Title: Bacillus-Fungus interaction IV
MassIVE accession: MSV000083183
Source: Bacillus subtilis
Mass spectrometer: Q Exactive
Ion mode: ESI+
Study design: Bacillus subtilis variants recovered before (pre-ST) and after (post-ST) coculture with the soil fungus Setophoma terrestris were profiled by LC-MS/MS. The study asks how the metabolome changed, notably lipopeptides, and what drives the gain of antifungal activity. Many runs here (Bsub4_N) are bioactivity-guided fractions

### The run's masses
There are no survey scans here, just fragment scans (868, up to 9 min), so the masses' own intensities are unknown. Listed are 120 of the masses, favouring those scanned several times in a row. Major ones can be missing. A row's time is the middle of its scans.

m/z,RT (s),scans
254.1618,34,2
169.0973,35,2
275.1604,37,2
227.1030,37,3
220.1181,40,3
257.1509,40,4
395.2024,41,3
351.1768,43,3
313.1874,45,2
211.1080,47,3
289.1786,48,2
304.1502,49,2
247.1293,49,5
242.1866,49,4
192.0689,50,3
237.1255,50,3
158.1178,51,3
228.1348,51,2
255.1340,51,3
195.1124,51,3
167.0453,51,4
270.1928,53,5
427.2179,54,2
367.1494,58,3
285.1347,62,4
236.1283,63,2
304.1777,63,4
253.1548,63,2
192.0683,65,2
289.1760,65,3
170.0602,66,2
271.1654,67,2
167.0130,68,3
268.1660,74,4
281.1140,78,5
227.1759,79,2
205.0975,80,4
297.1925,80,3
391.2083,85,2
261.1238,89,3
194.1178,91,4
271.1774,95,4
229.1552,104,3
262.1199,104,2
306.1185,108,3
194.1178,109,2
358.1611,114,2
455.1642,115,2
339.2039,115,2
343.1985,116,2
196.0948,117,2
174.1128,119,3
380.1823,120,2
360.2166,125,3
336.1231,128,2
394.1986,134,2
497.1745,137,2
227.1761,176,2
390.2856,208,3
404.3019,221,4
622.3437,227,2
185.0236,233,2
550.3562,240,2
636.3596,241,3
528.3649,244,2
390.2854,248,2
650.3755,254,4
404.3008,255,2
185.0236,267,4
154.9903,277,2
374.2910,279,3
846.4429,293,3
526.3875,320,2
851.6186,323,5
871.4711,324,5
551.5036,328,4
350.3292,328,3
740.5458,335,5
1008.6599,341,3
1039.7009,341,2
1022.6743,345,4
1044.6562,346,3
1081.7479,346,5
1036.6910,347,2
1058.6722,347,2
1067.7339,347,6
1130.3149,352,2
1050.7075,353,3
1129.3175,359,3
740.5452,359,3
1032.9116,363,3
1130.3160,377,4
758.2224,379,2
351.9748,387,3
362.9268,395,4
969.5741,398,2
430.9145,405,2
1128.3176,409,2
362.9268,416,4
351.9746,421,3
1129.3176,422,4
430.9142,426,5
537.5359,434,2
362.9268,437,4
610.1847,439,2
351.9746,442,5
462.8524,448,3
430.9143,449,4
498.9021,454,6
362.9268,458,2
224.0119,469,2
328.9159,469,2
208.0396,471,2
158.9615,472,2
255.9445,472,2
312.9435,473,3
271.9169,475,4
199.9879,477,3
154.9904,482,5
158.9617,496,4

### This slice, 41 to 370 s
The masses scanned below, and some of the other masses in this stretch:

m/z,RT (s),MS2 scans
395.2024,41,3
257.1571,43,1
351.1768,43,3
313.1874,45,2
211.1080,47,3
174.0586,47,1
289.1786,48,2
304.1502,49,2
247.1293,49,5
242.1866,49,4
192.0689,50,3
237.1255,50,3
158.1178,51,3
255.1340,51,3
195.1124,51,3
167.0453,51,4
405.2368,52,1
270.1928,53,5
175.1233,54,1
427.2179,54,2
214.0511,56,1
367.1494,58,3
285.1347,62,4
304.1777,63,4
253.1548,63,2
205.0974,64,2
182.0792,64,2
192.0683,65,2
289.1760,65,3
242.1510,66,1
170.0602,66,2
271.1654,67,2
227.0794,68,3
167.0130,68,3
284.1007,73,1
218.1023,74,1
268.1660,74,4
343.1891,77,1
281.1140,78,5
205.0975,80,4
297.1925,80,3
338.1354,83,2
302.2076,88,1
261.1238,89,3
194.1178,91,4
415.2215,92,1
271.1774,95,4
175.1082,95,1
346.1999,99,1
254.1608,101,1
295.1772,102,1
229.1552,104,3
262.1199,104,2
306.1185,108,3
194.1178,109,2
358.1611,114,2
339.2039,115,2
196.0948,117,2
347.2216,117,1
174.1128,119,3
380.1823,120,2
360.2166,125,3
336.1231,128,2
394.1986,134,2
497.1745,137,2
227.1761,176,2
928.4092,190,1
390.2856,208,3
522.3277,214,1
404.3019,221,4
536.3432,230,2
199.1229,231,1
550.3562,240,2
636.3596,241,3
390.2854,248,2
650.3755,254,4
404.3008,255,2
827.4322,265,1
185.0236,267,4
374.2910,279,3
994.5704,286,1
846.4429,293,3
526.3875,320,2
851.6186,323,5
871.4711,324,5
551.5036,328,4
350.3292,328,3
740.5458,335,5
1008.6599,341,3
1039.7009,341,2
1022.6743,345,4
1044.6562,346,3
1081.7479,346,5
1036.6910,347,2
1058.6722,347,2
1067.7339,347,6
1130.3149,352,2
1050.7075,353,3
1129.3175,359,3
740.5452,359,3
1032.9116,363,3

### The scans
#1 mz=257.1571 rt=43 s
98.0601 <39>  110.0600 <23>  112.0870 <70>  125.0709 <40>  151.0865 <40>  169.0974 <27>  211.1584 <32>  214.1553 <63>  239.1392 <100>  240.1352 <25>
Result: No confident match or formula.

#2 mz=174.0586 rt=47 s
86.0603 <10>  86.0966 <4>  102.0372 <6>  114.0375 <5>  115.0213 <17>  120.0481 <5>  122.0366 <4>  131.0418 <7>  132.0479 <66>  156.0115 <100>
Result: Best ion formula, uncertain: C7H12NO2S+.

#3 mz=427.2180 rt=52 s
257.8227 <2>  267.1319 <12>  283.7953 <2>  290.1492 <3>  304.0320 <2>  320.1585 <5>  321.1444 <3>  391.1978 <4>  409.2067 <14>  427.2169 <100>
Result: Mass differences fit H2O to 409.2067, 2 H2O to 391.1978. Formula candidates: C19H31N4O7+ 0.11.

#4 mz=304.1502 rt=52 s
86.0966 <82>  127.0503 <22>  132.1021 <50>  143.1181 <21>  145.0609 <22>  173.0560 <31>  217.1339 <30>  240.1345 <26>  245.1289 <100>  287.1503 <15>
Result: Ion C12H22N3O6+, likely [M+H]+ of C12H21N3O6; structure open. Confidence 0.96.
Chance of each structure for C12H21N3O6 [M+H]+:
  Asp-Gly-Leu, CC(C)CC(NC(=O)CNC(=O)C(N)CC(=O)O)C(=O)O 0.16
  Asp-Gly-Ile, CCC(C)C(NC(=O)CNC(=O)C(N)CC(=O)O)C(=O)O 0.09
  something else 0.75
Peak assignments:
  m/z 240.1345 C11H18N3O3+ (CH2O2 + H2O lost)
  m/z 173.0560 C6H9N2O4+
  m/z 145.0609 C5H9N2O3+
  m/z 143.1181 C7H15N2O+
  m/z 132.1021 C6H14NO2+
  m/z 127.0503 C5H7N2O2+
  m/z 86.0966 C5H12N+

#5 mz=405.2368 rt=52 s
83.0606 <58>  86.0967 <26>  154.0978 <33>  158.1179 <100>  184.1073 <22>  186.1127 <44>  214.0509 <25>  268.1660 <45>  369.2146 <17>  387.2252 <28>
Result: Mass differences fit H2O to 387.2252, 2 H2O to 369.2146. Low-mass fragments fit 158.1179 C8H16NO2+, 154.0978 C7H12N3O+, 86.0967 C5H12N+, 83.0606 C4H7N2+. Often a marker: 86.0967 (leucine or isoleucine immonium); isomers are possible. Formula candidates: C17H33N4O7+ 0.11.

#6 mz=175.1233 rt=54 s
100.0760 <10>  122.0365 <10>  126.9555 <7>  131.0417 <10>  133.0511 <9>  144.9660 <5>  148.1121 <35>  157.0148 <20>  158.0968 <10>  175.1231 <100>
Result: Ion formula C11H15N2+; adduct and structure open.

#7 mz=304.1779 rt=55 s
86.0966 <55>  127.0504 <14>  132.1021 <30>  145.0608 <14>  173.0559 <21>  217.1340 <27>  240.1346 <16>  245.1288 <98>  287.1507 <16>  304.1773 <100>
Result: [M+H]+ of C15H21N5O2; probably N=C(N)NCCCC1NC(=O)C(Cc2ccccc2)NC1=O or a near isomer. Confidence 0.72.
Peak assignments:
  m/z 304.1773 C15H22N5O2+ (precursor)
  m/z 287.1507 C15H19N4O2+ (NH3 lost)
  m/z 245.1288 C14H17N2O2+ (CH5N3 lost)
  m/z 217.1340 C13H17N2O+ (C2H5N3O lost)
  m/z 132.1021 C6H14NO2+
  m/z 127.0504 C5H7N2O2+
  m/z 86.0966 C5H12N+

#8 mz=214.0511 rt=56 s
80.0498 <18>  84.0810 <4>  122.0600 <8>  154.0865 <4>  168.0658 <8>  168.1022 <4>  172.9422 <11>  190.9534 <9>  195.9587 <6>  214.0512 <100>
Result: Ion formula C7H13NNaO3S+; adduct and structure open. Another ion of the same compound would help confirm this.

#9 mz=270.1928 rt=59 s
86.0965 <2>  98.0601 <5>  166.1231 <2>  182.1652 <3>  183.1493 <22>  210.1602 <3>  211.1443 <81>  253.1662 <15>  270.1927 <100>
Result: Tentatively cyclo(L-Leu-Arg), CC(C)CC1NC(=O)C(CCCNC(=N)N)NC1=O or a related isomer (C12H23N5O2, [M+H]+). Confidence 0.51.
Chance of each structure for C12H23N5O2 [M+H]+:
  cyclo(L-Leu-Arg), CC(C)CC1NC(=O)C(CCCNC(=N)N)NC1=O 0.36
  CCC(C)C1NC(=O)C(CCCNC(=N)N)NC1=O (in silico) 0.08
  something else 0.56
Peak assignments:
  m/z 270.1927 C12H24N5O2+ (precursor)
  m/z 253.1662 C12H21N4O2+ (NH3 lost)
  m/z 211.1443 C11H19N2O2+ (CH5N3 lost)
  m/z 183.1493 C10H19N2O+ (C2H5N3O lost)
  m/z 98.0601 C5H8NO+

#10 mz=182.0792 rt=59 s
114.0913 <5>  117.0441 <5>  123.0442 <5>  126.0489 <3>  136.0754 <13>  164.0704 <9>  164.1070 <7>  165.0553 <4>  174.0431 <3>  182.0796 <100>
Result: Best ion formula, uncertain: C7H13NNaO3+. This scan alone may not settle the call.

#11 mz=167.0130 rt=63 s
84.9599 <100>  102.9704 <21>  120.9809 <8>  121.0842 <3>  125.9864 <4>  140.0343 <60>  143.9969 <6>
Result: Reads as calcium adduct ion (CaC5H7N2O2+). This scan alone may not settle the call. Confidence 0.84.

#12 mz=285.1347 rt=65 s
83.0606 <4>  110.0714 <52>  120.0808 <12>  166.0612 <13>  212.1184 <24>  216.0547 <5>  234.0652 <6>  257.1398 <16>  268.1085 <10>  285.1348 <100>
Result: [M+H]+ of C15H16N4O2; probably CYCLO(-HIS-PHE), O=C1NC(Cc2cnc[nH]2)C(=O)NC1Cc1ccccc1 or a near isomer. Confidence 0.70.
Peak assignments:
  m/z 285.1348 C15H17N4O2+ (precursor)
  m/z 268.1085 C15H14N3O2+ (NH3 lost)
  m/z 257.1398 C14H17N4O+ (CO lost)
  m/z 212.1184 C13H14N3+ (C2H3NO2 lost)
  m/z 166.0612 C7H8N3O2+
  m/z 120.0808 C8H10N+
  m/z 110.0714 C5H8N3+
  m/z 83.0606 C4H7N2+

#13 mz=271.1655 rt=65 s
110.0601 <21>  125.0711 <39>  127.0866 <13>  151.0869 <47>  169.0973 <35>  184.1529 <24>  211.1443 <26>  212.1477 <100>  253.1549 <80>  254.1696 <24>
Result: Ion formula C13H23N2O4+; adduct and structure open. Confidence 1.00.
Peak assignments:
  m/z 253.1549 C13H21N2O3+ (H2O lost)
  m/z 211.1443 C11H19N2O2+ (C2H4O2 lost)
  m/z 169.0973 C8H13N2O2+
  m/z 151.0869 C8H11N2O+
  m/z 127.0866 C6H11N2O+
  m/z 125.0711 C6H9N2O+
  m/z 110.0601 C6H8NO+

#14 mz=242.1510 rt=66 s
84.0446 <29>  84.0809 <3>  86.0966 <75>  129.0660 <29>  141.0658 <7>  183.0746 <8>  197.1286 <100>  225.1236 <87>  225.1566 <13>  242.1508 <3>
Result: Tentatively CC(C)CC1NC(=O)C(CCC(N)=O)NC1=O or a related isomer (C11H19N3O3, [M+H]+). Confidence 0.63.
Peak assignments:
  m/z 242.1508 C11H20N3O3+ (precursor)
  m/z 225.1236 C11H17N2O3+ (NH3 lost)
  m/z 197.1286 C10H17N2O2+ (CH3NO lost)
  m/z 141.0658 C6H9N2O2+
  m/z 129.0660 C5H9N2O2+
  m/z 86.0966 C5H12N+
  m/z 84.0446 C4H6NO+

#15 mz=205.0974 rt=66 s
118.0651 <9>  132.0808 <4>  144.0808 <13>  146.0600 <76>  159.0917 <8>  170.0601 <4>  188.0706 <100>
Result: Level 2: Tryptophan | C11H12N2O2 | [M+H]+ | NC(Cc1c[nH]c2ccccc12)C(=O)O The isomer O=C(O)CNCc1c[nH]c2ccccc12 fits about as well.
Peak assignments:
  m/z 188.0706 C11H10NO2+ (NH3 lost)
  m/z 170.0601 C11H8NO+ (H2O + NH3 lost)
  m/z 159.0917 C10H11N2+ (CH2O2 lost)
  m/z 146.0600 C9H8NO+ (C2H5NO lost)
  m/z 144.0808 C10H10N+ (CH3NO2 lost)
  m/z 132.0808 C9H10N+ (C2H3NO2 lost)
  m/z 118.0651 C8H8N+ (C3H5NO2 lost)

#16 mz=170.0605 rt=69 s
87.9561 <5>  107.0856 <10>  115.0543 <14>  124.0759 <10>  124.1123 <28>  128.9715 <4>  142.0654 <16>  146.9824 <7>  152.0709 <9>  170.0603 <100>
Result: Best ion formula, uncertain: C11H8NO+.

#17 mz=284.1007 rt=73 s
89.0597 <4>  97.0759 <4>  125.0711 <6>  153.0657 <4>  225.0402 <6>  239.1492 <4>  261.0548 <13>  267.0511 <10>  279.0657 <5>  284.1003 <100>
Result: Ion formula C13H15N3NaO3+; adduct and structure open. Another ion of the same compound would help confirm this.

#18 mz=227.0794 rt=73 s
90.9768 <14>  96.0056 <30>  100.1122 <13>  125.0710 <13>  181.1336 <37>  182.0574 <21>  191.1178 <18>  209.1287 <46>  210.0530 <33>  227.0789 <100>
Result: Comes out with scan 15, and together they fit one molecule, C11H12N2O2, as [M+H]+ there and [M+Na]+ here. The ion is then C11H12N2NaO2+.

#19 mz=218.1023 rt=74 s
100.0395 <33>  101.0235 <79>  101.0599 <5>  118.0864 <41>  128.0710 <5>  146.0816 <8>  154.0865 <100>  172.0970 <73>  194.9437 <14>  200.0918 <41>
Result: [M+H]+ of C9H15NO5, probably 2-(3-carboxypropanoylamino)-3-methylbutanoic acid, CC(C)C(NC(=O)CCC(=O)O)C(=O)O. Confidence 0.72.
Chance of each structure for C9H15NO5 [M+H]+:
  2-(3-carboxypropanoylamino)-3-methylbutanoic acid, CC(C)C(NC(=O)CCC(=O)O)C(=O)O 0.72
  something else 0.28
Peak assignments:
  m/z 200.0918 C9H14NO4+ (H2O lost)
  m/z 172.0970 C8H14NO3+ (CH2O2 lost)
  m/z 154.0865 C8H12NO2+ (CH2O2 + H2O lost)
  m/z 146.0816 C6H12NO3+ (*C(=O)NC(C(=O)O)C(C)C)
  m/z 128.0710 C6H10NO2+ (C3H6O3 lost)
  m/z 118.0864 C5H12NO2+ (*NC(C(=O)O)C(C)C)
  m/z 101.0599 C5H9O2+ (*C(C(=O)O)C(C)C)
  m/z 101.0235 C4H5O3+ (*C(=O)CCC(=O)O)
  m/z 100.0395 C4H6NO2+

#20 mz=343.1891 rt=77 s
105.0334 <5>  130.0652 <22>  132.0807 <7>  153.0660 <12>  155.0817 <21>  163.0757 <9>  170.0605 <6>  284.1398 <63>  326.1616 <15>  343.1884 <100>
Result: Tentatively NC(N)=NCCCC1NC(=O)C(Cc2c[nH]c3ccccc23)NC1=O or a related isomer (C17H22N6O2, [M+H]+). Confidence 0.55.
Peak assignments:
  m/z 343.1884 C17H23N6O2+ (precursor)
  m/z 326.1616 C17H20N5O2+ (NH3 lost)
  m/z 284.1398 C16H18N3O2+ (CH5N3 lost)
  m/z 170.0605 C11H8NO+
  m/z 163.0757 C10H11O2+
  m/z 155.0817 C7H11N2O2+
  m/z 153.0660 C7H9N2O2+
  m/z 132.0807 C9H10N+
  m/z 130.0652 C9H8N+
  m/z 105.0334 C7H5O+

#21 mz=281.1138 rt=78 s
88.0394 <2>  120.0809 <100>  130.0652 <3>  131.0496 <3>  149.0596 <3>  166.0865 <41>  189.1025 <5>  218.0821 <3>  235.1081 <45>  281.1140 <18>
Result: Tentatively beta-aspartyl-phenylalanine, NC(CC(=O)NC(Cc1ccccc1)C(=O)O)C(=O)O (C13H16N2O5, [M+H]+). Confidence 0.60.
Chance of each structure for C13H16N2O5 [M+H]+:
  beta-aspartyl-phenylalanine, NC(CC(=O)NC(Cc1ccccc1)C(=O)O)C(=O)O 0.60
  Asp-Phe, NC(CC(=O)O)C(=O)NC(Cc1ccccc1)C(=O)O 0.05
  something else 0.35
Peak assignments:
  m/z 281.1140 C13H17N2O5+ (precursor)
  m/z 235.1081 C12H15N2O3+ (CH2O2 lost)
  m/z 189.1025 C11H13N2O+ (C2H4O4 lost)
  m/z 166.0865 C9H12NO2+
  m/z 120.0809 C8H10N+

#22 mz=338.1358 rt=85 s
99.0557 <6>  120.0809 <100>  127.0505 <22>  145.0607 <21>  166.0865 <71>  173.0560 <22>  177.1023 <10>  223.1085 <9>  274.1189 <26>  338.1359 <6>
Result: Tentatively Asp-Gly-Phe, NC(CC(=O)O)C(=O)NCC(=O)NC(Cc1ccccc1)C(=O)O or a related isomer (C15H19N3O6, [M+H]+). Confidence 0.63.
Peak assignments:
  m/z 338.1359 C15H20N3O6+ (precursor)
  m/z 274.1189 C14H16N3O3+ (CH2O2 + H2O lost)
  m/z 223.1085 C11H15N2O3+
  m/z 177.1023 C10H13N2O+
  m/z 173.0560 C6H9N2O4+
  m/z 166.0865 C9H12NO2+
  m/z 145.0607 C5H9N2O3+
  m/z 127.0505 C5H7N2O2+
  m/z 120.0809 C8H10N+
  m/z 99.0557 C4H7N2O+

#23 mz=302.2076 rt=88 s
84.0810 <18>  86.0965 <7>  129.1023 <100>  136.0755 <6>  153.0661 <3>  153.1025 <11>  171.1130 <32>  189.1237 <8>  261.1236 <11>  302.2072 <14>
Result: Ion C14H28N3O4+, likely [M+H]+ of C14H27N3O4; structure open. Confidence 0.99.
Chance of each structure for C14H27N3O4 [M+H]+:
  CC(=O)NC(CCCCN)C(=O)NC(CC(C)C)C(=O)O (in silico) 0.08
  CCC(C)C(NC(=O)C(CCCCN)NC(C)=O)C(=O)O (in silico) 0.03
  something else 0.89
Peak assignments:
  m/z 302.2072 C14H28N3O4+ (precursor)
  m/z 189.1237 C8H17N2O3+
  m/z 171.1130 C8H15N2O2+
  m/z 153.1025 C8H13N2O+
  m/z 136.0755 C8H10NO+
  m/z 129.1023 C6H13N2O+
  m/z 86.0965 C5H12N+
  m/z 84.0810 C5H10N+

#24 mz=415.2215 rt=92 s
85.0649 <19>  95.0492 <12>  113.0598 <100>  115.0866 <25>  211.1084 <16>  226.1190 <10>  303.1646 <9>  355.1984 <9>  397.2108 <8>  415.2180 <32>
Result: Low-mass fragments fit 115.0866 C5H11N2O+, 113.0598 C6H9O2+, 95.0492 C6H7O+, 85.0649 C5H9O+. Formula candidates: C21H32N2NaO5+ 0.15.

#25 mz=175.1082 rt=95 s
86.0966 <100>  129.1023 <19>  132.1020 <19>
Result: Tentatively 2-(carbamoylamino)-3-methylpentanoic acid, CCC(C)C(NC(N)=O)C(=O)O or a related isomer (C7H14N2O3, [M+H]+). Confidence 0.51. Class: Carboxylic acids and derivatives.
Chance of each structure for C7H14N2O3 [M+H]+:
  2-(carbamoylamino)-3-methylpentanoic acid, CCC(C)C(NC(N)=O)C(=O)O 0.40
  CC(C)CC(NC(N)=O)C(=O)O 0.04
  something else 0.56
Peak assignments:
  m/z 132.1020 C6H14NO2+ (HNCO lost)
  m/z 129.1023 C6H13N2O+ (CH2O2 lost)
  m/z 86.0966 C5H12N+ (C2H3NO3 lost)

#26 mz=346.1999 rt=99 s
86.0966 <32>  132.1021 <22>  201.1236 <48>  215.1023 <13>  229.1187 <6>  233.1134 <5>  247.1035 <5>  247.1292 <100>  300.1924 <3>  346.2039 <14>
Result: Best ion formula, uncertain: C15H28N3O6+. Confidence 0.79.
Chance of each structure for C15H27N3O6 [M+H]+:
  Leu-Asp-Val, CC(C)CC(N)C(=O)NC(CC(=O)O)C(=O)NC(C(=O)O)C(C)C 0.04
  Ile-Asp-Val, CCC(C)C(N)C(=O)NC(CC(=O)O)C(=O)NC(C(=O)O)C(C)C 0.04
  Val-Asp-Ile, CCC(C)C(NC(=O)C(CC(=O)O)NC(=O)C(N)C(C)C)C(=O)O 0.04
  Val-Asp-Leu, CC(C)CC(NC(=O)C(CC(=O)O)NC(=O)C(N)C(C)C)C(=O)O 0.03
  something else 0.85
Peak assignments:
  m/z 247.1292 C10H19N2O5+ (C5H9NO lost)
  m/z 233.1134 C9H17N2O5+
  m/z 229.1187 C10H17N2O4+
  m/z 215.1023 C9H15N2O4+
  m/z 201.1236 C9H17N2O3+
  m/z 132.1021 C6H14NO2+
  m/z 86.0966 C5H12N+

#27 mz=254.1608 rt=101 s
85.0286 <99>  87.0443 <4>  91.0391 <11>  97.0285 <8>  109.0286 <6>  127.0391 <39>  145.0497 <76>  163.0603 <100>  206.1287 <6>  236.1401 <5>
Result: Ion C10H24NO6+, likely [M+NH4]+ of C10H20O6; structure open. Much of the strong signal is not assigned to this ion.

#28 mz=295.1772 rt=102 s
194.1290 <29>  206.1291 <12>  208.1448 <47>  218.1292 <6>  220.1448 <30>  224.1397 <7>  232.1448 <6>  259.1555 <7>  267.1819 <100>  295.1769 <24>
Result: Best ion formula, uncertain: C14H23N4O3+. Confidence 0.74.
Peak assignments:
  m/z 295.1769 C14H23N4O3+ (precursor)
  m/z 267.1819 C13H23N4O2+ (CO lost)
  m/z 259.1555 C14H19N4O+ (2 H2O lost)
  m/z 232.1448 C13H18N3O+ (CH5NO2 lost)
  m/z 224.1397 C11H18N3O2+ (C3H5NO lost)
  m/z 220.1448 C12H18N3O+ (C2H5NO2 lost)
  m/z 218.1292 C12H16N3O+ (C2H7NO2 lost)
  m/z 208.1448 C11H18N3O+ (C3H5NO2 lost)
  m/z 206.1291 C11H16N3O+ (C3H7NO2 lost)
  m/z 194.1290 C10H16N3O+

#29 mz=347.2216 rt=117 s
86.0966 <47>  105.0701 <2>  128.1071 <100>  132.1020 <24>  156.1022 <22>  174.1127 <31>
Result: Low-mass fragments fit 156.1022 C8H14NO2+, 132.1020 C6H14NO2+, 128.1071 C7H14NO+, 86.0966 C5H12N+. Often a marker: 86.0966 (leucine or isoleucine immonium); isomers are possible.

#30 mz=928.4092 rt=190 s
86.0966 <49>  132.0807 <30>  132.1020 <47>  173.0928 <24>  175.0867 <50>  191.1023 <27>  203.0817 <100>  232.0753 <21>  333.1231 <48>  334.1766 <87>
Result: Low-mass fragments fit 132.0807 C9H10N+, 86.0966 C5H12N+. Often a marker: 86.0966 (leucine or isoleucine immonium); isomers are possible.

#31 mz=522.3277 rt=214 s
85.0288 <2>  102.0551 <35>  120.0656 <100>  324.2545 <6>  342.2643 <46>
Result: Ion C25H48NO10+, likely [M+H]+ of C25H47NO10; structure open. Confidence 0.83.
Peak assignments:
  m/z 342.2643 C19H36NO4+
  m/z 324.2545 C19H34NO3+
  m/z 120.0656 C4H10NO3+
  m/z 102.0551 C4H8NO2+

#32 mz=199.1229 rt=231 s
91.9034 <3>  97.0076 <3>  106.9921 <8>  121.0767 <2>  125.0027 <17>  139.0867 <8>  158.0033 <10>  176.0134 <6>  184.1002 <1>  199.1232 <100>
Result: Best ion formula, uncertain: C13H15N2+. The call may need more than this one scan.

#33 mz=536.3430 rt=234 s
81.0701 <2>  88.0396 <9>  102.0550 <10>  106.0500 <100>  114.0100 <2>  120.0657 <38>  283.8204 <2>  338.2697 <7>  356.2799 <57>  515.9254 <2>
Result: Best ion formula, uncertain: C26H50NO10+. This scan alone may not settle the call. Confidence 0.85.
Peak assignments:
  m/z 356.2799 C20H38NO4+
  m/z 338.2697 C20H36NO3+
  m/z 120.0657 C4H10NO3+
  m/z 106.0500 C3H8NO3+
  m/z 102.0550 C4H8NO2+
  m/z 88.0396 C3H6NO2+

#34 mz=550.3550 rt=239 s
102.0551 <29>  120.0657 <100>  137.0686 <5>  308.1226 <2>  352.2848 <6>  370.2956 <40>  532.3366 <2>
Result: Low-mass fragments fit 120.0657 C4H10NO3+, 102.0551 C4H8NO2+. Formula candidates: C34H48NO5+ 0.29.

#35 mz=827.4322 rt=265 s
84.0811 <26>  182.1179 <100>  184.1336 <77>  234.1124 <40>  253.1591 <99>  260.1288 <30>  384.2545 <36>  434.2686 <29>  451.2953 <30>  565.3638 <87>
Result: Low-mass fragments fit 84.0811 C5H10N+. Often a marker: 84.0811 (lysine or pipecolate immonium); isomers are possible.

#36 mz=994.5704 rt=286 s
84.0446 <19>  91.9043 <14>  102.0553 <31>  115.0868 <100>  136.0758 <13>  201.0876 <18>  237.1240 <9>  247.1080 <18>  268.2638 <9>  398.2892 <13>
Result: Low-mass fragments fit 136.0758 C8H10NO+, 115.0868 C5H11N2O+, 102.0553 C4H8NO2+, 84.0446 C4H6NO+. Often a marker: 84.0446 (glutamate or glutamine fragment); isomers are possible.

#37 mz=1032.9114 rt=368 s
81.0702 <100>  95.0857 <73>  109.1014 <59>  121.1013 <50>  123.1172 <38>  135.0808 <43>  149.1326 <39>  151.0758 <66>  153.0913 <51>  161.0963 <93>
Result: Low-mass fragments fit 149.1326 C11H17+, 135.0808 C9H11O+, 123.1172 C9H15+, 121.1013 C9H13+, 109.1014 C8H13+, 95.0857 C7H11+, 81.0702 C6H9+.

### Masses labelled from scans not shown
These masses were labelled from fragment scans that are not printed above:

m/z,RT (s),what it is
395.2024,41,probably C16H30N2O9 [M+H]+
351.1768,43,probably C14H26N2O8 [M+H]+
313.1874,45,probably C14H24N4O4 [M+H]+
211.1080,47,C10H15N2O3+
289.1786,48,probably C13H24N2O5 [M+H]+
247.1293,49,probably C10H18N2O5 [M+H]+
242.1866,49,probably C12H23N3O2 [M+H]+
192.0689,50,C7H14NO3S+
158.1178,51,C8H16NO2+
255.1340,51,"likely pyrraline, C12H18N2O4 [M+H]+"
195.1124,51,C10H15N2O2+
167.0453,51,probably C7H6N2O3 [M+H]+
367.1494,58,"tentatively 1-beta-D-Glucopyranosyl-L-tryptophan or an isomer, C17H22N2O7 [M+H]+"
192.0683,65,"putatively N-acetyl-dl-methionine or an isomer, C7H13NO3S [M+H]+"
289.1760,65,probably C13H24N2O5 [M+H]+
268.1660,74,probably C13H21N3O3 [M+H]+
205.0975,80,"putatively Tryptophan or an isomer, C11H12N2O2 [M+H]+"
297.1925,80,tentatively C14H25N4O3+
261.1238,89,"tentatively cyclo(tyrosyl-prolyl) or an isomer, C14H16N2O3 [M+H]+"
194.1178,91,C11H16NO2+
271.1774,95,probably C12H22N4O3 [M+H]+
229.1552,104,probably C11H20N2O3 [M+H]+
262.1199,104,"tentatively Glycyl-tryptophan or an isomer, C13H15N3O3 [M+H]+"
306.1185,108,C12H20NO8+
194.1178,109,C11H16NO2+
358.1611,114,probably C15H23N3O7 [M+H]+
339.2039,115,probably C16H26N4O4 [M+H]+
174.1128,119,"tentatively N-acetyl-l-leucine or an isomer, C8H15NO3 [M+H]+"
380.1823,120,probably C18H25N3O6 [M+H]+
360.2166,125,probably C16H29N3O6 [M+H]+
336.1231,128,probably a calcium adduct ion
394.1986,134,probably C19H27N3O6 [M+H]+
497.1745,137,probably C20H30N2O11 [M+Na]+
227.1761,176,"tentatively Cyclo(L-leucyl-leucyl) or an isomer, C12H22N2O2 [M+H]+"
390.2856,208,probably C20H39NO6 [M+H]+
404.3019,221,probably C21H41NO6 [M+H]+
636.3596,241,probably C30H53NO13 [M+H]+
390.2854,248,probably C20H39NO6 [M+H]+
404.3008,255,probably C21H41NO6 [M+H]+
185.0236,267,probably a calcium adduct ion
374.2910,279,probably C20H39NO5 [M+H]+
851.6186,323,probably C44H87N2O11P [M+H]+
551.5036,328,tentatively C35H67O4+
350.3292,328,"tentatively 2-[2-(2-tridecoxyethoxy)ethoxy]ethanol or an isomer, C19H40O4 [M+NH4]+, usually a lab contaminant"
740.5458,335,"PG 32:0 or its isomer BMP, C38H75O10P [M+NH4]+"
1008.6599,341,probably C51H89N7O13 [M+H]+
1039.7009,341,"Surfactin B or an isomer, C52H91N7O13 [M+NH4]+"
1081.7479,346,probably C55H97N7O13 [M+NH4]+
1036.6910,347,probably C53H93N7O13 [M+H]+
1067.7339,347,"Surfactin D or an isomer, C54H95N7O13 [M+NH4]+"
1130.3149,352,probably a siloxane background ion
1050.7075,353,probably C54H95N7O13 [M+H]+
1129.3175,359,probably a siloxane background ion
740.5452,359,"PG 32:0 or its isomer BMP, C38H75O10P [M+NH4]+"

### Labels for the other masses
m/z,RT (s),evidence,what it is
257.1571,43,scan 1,unlabelled
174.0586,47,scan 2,tentatively C7H12NO2S+
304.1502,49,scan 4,probably C12H21N3O6 [M+H]+
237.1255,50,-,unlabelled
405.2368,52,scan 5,unlabelled
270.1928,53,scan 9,"tentatively cyclo(L-Leu-Arg) or an isomer, C12H23N5O2 [M+H]+"
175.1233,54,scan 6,probably C11H15N2+
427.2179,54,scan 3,unlabelled
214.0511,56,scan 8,probably C7H13NNaO3S+
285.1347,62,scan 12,"likely CYCLO(-HIS-PHE) or an isomer, C15H16N4O2 [M+H]+"
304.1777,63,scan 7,"likely N=C(N)NCCCC1NC(=O)C(Cc2ccccc2)NC1=O or an isomer, C15H21N5O2 [M+H]+"
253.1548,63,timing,probably [M+H-2H2O]+ of the molecule that gives 289.1760 (C13H24N2O5)
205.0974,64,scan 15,"putatively Tryptophan or an isomer, C11H12N2O2 [M+H]+"
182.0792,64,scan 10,tentatively C7H13NNaO3+
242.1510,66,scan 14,"tentatively CC(C)CC1NC(=O)C(CCC(N)=O)NC1=O or an isomer, C11H19N3O3 [M+H]+"
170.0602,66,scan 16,tentatively C11H8NO+
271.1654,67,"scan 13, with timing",probably [M+H-H2O]+ of the molecule that gives 289.1760 (C13H24N2O5)
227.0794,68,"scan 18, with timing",probably [M+Na]+ of the molecule that gives 205.0974 (putatively Tryptophan or an isomer)
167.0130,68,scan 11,probably a calcium adduct ion
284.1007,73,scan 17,probably C13H15N3NaO3+
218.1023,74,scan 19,"likely 2-(3-carboxypropanoylamino)-3-methylbutanoic acid, C9H15NO5 [M+H]+"
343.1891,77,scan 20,"tentatively NC(N)=NCCCC1NC(=O)C(Cc2c[nH]c3ccccc23)NC1=O or an isomer, C17H22N6O2 [M+H]+"
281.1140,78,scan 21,"tentatively beta-aspartyl-phenylalanine, C13H16N2O5 [M+H]+"
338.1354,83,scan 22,"tentatively Asp-Gly-Phe or an isomer, C15H19N3O6 [M+H]+"
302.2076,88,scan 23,probably C14H27N3O4 [M+H]+
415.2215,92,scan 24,unlabelled
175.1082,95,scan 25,"tentatively 2-(carbamoylamino)-3-methylpentanoic acid or an isomer, C7H14N2O3 [M+H]+"
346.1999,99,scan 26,tentatively C15H28N3O6+
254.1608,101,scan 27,probably C10H20O6 [M+NH4]+ (the spectrum may be mixed)
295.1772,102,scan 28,tentatively C14H23N4O3+
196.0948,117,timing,probably [M+Na]+ of the molecule that gives 174.1128 (tentatively N-acetyl-l-leucine or an isomer)
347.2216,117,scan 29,unlabelled
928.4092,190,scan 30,unlabelled
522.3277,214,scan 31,probably C25H47NO10 [M+H]+
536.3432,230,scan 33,tentatively C26H50NO10+
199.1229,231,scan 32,tentatively C13H15N2+
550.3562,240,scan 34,unlabelled
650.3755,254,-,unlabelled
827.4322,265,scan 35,unlabelled
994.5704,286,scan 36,unlabelled
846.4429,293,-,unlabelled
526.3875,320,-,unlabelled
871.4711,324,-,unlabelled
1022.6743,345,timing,probably [M+H]+ of the molecule that gives 1039.7009 (Surfactin B or an isomer)
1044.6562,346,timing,probably [M+Na]+ of the molecule that gives 1039.7009 (Surfactin B or an isomer)
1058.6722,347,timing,probably [M+Na]+ of the molecule that gives 1036.6910 (C53H93N7O13)
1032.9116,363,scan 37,unlabelled

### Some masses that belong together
- At 64 s, 2 masses probably come from one molecule, putatively Tryptophan or an isomer (C11H12N2O2): 205.0974 [M+H]+ and 227.0794 [M+Na]+.
- At 65 s, 3 masses probably come from one molecule, C13H24N2O5: 289.1760 [M+H]+, 271.1654 [M+H-H2O]+ and 253.1548 [M+H-2H2O]+.
- At 119 s, 2 masses probably come from one molecule, tentatively N-acetyl-l-leucine or an isomer (C8H15NO3): 174.1128 [M+H]+ and 196.0948 [M+Na]+.
- At 341 s, 3 masses probably come from one molecule, Surfactin B or an isomer (C52H91N7O13): 1039.7009 [M+NH4]+, 1022.6743 [M+H]+ and 1044.6562 [M+Na]+.
- At 347 s, 2 masses probably come from one molecule, C53H93N7O13: 1036.6910 [M+H]+ and 1058.6722 [M+Na]+.